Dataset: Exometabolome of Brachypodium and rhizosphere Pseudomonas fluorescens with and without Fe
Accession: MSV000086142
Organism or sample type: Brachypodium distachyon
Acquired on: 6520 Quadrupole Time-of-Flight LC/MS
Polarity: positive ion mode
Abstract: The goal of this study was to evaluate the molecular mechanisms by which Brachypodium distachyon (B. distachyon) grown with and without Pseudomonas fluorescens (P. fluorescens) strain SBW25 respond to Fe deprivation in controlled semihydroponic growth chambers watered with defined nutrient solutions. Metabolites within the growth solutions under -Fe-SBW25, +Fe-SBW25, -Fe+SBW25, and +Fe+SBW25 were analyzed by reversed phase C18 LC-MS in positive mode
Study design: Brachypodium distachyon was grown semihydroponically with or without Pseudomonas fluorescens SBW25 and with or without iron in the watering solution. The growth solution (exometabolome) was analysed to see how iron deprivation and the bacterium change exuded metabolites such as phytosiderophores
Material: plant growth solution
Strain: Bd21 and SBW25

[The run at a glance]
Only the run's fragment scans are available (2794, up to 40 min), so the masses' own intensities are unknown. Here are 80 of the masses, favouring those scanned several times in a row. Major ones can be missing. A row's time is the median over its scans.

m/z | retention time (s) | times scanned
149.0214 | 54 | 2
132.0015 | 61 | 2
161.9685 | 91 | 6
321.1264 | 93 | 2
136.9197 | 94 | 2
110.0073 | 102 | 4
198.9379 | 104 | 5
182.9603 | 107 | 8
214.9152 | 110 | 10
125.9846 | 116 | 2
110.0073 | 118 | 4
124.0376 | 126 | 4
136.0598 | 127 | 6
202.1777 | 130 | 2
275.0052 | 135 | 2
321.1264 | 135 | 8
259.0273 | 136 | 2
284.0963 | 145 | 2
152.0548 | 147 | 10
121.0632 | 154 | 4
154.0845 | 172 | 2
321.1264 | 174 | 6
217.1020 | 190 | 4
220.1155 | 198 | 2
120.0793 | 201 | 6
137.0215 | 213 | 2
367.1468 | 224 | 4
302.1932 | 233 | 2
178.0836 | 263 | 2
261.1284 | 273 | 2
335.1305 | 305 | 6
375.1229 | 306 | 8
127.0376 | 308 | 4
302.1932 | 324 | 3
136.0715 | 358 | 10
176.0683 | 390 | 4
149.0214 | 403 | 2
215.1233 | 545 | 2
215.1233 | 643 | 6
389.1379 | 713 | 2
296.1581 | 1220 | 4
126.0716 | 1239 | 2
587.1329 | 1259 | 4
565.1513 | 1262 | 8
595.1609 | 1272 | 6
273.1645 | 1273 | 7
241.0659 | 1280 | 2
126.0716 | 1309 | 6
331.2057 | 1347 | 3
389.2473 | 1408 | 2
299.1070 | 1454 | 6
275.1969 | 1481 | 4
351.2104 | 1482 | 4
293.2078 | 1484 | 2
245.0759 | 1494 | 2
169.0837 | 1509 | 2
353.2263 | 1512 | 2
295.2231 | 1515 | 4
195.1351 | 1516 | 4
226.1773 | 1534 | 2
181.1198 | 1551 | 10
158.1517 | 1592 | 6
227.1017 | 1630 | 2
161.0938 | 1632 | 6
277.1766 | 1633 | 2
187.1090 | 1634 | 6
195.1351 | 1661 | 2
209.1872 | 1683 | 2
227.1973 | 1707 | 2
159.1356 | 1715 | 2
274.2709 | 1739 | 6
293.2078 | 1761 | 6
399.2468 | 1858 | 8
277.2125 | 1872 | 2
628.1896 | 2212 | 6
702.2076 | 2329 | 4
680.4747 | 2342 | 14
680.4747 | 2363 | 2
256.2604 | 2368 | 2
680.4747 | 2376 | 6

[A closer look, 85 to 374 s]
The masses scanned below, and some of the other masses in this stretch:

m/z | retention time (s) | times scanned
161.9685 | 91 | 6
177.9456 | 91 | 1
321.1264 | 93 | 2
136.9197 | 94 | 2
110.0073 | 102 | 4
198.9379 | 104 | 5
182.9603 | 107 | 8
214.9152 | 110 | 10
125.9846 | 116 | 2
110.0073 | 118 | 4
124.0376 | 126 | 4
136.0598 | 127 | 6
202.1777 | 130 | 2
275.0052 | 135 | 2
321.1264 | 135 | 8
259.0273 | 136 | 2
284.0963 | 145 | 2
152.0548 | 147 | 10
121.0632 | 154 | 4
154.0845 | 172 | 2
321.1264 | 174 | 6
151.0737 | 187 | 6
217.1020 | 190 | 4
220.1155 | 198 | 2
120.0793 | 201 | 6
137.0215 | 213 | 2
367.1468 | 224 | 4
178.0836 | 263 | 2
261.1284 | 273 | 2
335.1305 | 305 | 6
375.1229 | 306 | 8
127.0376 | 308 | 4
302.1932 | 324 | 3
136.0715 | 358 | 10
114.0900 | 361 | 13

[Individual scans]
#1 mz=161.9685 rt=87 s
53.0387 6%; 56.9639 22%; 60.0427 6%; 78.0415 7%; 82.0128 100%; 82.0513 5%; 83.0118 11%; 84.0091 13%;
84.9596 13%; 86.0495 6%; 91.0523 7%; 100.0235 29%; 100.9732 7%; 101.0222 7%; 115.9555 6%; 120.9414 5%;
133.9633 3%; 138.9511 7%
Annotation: Losses from the precursor: SO3 to 82.0128. By mass alone: 83.0118 C4H3O2+.

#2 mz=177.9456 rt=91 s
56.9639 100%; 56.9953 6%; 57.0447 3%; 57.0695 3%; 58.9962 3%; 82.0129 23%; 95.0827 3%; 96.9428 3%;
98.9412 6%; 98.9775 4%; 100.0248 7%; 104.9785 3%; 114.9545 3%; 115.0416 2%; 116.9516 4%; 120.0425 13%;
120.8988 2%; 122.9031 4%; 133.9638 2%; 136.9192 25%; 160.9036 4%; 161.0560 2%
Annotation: Reads as inorganic or metal-containing ion. Confidence 0.80.

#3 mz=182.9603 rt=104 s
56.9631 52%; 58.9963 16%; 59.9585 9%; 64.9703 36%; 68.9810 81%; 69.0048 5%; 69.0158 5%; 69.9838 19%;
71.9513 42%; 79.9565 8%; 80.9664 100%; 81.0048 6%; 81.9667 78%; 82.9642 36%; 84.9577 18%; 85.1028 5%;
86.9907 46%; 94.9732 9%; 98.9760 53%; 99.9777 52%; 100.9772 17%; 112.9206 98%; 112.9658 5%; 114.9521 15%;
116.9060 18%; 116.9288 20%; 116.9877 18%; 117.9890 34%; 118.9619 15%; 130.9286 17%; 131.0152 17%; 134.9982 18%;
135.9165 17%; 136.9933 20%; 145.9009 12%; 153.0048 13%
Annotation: Reads as inorganic or metal-containing ion. A better scan would help confirm this. Confidence 0.78.

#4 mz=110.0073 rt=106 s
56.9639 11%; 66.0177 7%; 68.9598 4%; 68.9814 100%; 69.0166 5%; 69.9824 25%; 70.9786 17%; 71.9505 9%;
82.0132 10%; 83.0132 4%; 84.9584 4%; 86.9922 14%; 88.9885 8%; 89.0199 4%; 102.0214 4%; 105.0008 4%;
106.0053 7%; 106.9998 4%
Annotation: Probably not a sample metabolite as such: magnesium adduct ion, MgC3H4NO2+. A better scan would help confirm this. Confidence 0.69.

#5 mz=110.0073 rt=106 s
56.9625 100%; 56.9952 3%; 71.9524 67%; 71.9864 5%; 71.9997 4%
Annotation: Reads as inorganic or metal-containing ion. Confidence 0.80.

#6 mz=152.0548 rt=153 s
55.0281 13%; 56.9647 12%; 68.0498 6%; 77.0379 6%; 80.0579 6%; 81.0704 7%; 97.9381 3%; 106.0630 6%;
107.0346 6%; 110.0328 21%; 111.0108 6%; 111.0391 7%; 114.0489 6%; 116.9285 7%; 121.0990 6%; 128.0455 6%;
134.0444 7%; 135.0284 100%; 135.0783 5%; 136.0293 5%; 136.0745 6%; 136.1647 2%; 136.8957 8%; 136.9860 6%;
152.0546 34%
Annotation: Ion formula C5H6N5O+; adduct and structure open. Confidence 0.98.
Assigned peaks: 152.0546 C5H6N5O+ (precursor); 135.0284 C5H3N4O+; 134.0444 C5H4N5+; 107.0346 C4H3N4+; 55.0281 C2H3N2+

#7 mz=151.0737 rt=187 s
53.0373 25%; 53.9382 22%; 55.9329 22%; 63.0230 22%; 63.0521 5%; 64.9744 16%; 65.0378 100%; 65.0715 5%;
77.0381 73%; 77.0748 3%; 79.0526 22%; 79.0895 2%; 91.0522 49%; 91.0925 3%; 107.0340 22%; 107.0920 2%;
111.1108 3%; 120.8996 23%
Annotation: Ion formula C9H11O2+; adduct and structure open. Confidence 0.94.
Assigned peaks: 79.0526 C6H7+; 77.0381 C6H5+; 65.0378 C5H5+; 63.0230 C5H3+; 53.0373 C4H5+

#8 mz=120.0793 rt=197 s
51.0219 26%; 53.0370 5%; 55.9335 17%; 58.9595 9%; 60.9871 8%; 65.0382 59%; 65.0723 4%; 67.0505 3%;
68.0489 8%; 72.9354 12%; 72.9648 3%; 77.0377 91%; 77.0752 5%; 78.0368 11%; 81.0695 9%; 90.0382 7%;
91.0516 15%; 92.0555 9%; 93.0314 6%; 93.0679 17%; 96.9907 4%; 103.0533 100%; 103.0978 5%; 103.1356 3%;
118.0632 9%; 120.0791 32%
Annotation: Ion formula C8H10N+; adduct and structure open. Confidence 0.92.
Assigned peaks: 120.0791 C8H10N+ (precursor); 103.0533 C8H7+; 81.0695 C6H9+; 77.0377 C6H5+; 68.0489 C4H6N+; 65.0382 C5H5+; 51.0219 C4H3+

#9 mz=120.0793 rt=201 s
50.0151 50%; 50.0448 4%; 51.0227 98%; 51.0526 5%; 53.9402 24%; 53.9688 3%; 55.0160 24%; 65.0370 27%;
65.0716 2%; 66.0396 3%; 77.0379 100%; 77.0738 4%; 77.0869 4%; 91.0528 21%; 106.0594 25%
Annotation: Ion formula C8H10N+; adduct and structure open. Confidence 1.00.
Assigned peaks: 91.0528 C7H7+; 77.0379 C6H5+; 65.0370 C5H5+; 51.0227 C4H3+; 50.0151 C4H2+•

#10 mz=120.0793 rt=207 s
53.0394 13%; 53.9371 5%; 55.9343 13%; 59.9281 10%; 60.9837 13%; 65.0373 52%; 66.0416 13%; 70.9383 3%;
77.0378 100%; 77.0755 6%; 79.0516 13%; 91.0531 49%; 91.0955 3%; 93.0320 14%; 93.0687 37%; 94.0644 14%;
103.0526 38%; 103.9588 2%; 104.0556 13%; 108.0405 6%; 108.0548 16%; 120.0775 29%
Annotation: Ion formula C8H10N+; adduct and structure open. Confidence 0.94.
Assigned peaks: 103.0526 C8H7+; 94.0644 C6H8N+; 93.0687 C7H9+; 91.0531 C7H7+; 77.0378 C6H5+; 65.0373 C5H5+

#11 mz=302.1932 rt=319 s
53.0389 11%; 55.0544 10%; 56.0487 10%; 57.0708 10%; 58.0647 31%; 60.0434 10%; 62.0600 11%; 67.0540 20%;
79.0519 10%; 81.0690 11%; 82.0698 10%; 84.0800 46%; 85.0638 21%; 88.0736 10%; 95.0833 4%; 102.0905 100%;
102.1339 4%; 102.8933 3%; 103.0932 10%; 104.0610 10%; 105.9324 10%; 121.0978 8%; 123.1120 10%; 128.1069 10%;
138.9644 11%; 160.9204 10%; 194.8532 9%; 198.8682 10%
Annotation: C15H28NO5+; most likely C15H27NO5 as [M+H]+. No structure assigned. Confidence 0.92.
Assigned peaks: 128.1069 C7H14NO+; 104.0610 C8H8+•; 102.0905 C5H12NO+; 85.0638 C5H9O+; 84.0800 C5H10N+; 81.0690 C6H9+; 67.0540 C5H7+; 62.0600 C2H8NO+; 60.0434 C2H6NO+; 58.0647 C3H8N+; 56.0487 C3H6N+; 55.0544 C4H7+; 53.0389 C4H5+
Candidates for C15H27NO5 [M+H]+, with the chance of each: 0.30 CC1(C)CC(OC(=O)CCC(=O)O)CC(C)(C)N1CCO; 0.04 COC(=O)C1(OC(C)=O)CC(C)(C)N(CCO)C(C)(C)C1; 0.66 not listed

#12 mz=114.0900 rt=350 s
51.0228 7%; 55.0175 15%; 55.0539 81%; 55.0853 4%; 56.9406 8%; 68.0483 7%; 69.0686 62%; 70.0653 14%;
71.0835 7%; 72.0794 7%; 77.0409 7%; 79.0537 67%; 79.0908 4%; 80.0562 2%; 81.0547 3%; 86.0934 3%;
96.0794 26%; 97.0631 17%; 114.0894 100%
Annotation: Ion formula C6H12NO+; adduct and structure open. Confidence 1.00.
Assigned peaks: 114.0894 C6H12NO+ (precursor); 97.0631 C6H9O+; 96.0794 C6H10N+; 79.0537 C6H7+; 72.0794 C4H10N+; 70.0653 C4H8N+; 69.0686 C5H9+; 68.0483 C4H6N+; 55.0539 C4H7+; 55.0175 C3H3O+; 51.0228 C4H3+

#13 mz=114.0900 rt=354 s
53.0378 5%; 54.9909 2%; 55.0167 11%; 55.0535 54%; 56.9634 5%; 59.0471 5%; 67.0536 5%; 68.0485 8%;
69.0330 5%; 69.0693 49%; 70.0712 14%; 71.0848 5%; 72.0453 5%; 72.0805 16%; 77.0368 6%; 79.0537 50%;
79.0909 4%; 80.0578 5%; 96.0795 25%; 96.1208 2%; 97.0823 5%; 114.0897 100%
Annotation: Ion formula C6H12NO+; adduct and structure open. Confidence 1.00.
Assigned peaks: 114.0897 C6H12NO+ (precursor); 96.0795 C6H10N+; 79.0537 C6H7+; 72.0805 C4H10N+; 71.0848 C5H11+; 69.0693 C5H9+; 69.0330 C4H5O+; 68.0485 C4H6N+; 67.0536 C5H7+; 55.0535 C4H7+; 55.0167 C3H3O+; 53.0378 C4H5+

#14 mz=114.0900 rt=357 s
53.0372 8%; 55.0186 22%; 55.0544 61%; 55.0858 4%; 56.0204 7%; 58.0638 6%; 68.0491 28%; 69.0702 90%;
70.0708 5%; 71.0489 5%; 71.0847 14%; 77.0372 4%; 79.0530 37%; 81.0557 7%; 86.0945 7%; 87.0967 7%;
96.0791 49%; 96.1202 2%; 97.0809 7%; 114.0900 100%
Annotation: Ion formula C6H12NO+; adduct and structure open. Confidence 1.00.
Assigned peaks: 114.0900 C6H12NO+ (precursor); 96.0791 C6H10N+; 79.0530 C6H7+; 71.0847 C5H11+; 71.0489 C4H7O+; 69.0702 C5H9+; 68.0491 C4H6N+; 58.0638 C3H8N+; 55.0544 C4H7+; 53.0372 C4H5+

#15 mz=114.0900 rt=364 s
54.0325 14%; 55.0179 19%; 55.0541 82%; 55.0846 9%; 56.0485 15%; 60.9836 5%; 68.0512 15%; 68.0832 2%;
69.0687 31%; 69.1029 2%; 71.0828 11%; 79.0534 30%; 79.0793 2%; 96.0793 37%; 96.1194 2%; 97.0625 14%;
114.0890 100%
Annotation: Ion formula C6H12NO+; adduct and structure open. Confidence 1.00.
Assigned peaks: 114.0890 C6H12NO+ (precursor); 96.0793 C6H10N+; 79.0534 C6H7+; 69.0687 C5H9+; 56.0485 C3H6N+; 55.0541 C4H7+; 55.0179 C3H3O+; 54.0325 C3H4N+

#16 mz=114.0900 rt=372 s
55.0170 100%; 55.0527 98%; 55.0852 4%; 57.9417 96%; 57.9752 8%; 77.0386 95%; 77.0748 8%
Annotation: Ion formula C6H12NO+; adduct and structure open. Confidence 0.98.
Assigned peaks: 55.0527 C4H7+; 55.0170 C3H3O+

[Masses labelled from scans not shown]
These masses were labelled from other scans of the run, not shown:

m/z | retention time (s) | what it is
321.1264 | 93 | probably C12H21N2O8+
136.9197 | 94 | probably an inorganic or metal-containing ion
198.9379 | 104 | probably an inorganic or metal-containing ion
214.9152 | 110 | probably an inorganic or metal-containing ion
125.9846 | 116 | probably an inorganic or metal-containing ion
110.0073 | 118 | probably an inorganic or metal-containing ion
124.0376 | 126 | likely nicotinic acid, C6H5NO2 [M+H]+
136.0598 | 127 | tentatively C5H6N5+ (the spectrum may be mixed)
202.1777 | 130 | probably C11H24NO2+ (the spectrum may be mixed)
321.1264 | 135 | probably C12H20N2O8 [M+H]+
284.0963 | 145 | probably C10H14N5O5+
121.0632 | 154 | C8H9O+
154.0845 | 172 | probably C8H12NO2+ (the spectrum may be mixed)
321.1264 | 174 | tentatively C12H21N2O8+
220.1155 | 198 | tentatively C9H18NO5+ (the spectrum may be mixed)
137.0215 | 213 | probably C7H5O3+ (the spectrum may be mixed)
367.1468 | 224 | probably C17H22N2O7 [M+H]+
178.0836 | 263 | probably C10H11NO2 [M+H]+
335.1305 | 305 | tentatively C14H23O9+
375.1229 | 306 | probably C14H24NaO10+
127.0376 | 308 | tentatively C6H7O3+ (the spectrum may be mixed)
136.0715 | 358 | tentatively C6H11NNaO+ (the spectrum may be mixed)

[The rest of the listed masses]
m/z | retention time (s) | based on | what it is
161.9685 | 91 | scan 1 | no label
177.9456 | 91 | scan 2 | probably an inorganic or metal-containing ion
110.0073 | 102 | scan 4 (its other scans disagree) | probably a magnesium adduct ion
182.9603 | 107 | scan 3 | probably an inorganic or metal-containing ion
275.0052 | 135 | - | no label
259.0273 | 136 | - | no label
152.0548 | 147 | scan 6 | C5H6N5O+
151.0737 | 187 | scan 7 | C9H11O2+
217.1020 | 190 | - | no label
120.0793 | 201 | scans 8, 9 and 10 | C8H10N+
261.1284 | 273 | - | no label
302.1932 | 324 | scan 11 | probably C15H27NO5 [M+H]+
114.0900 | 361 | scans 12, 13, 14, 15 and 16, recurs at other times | C6H12NO+ (perhaps background, or a peak's tail)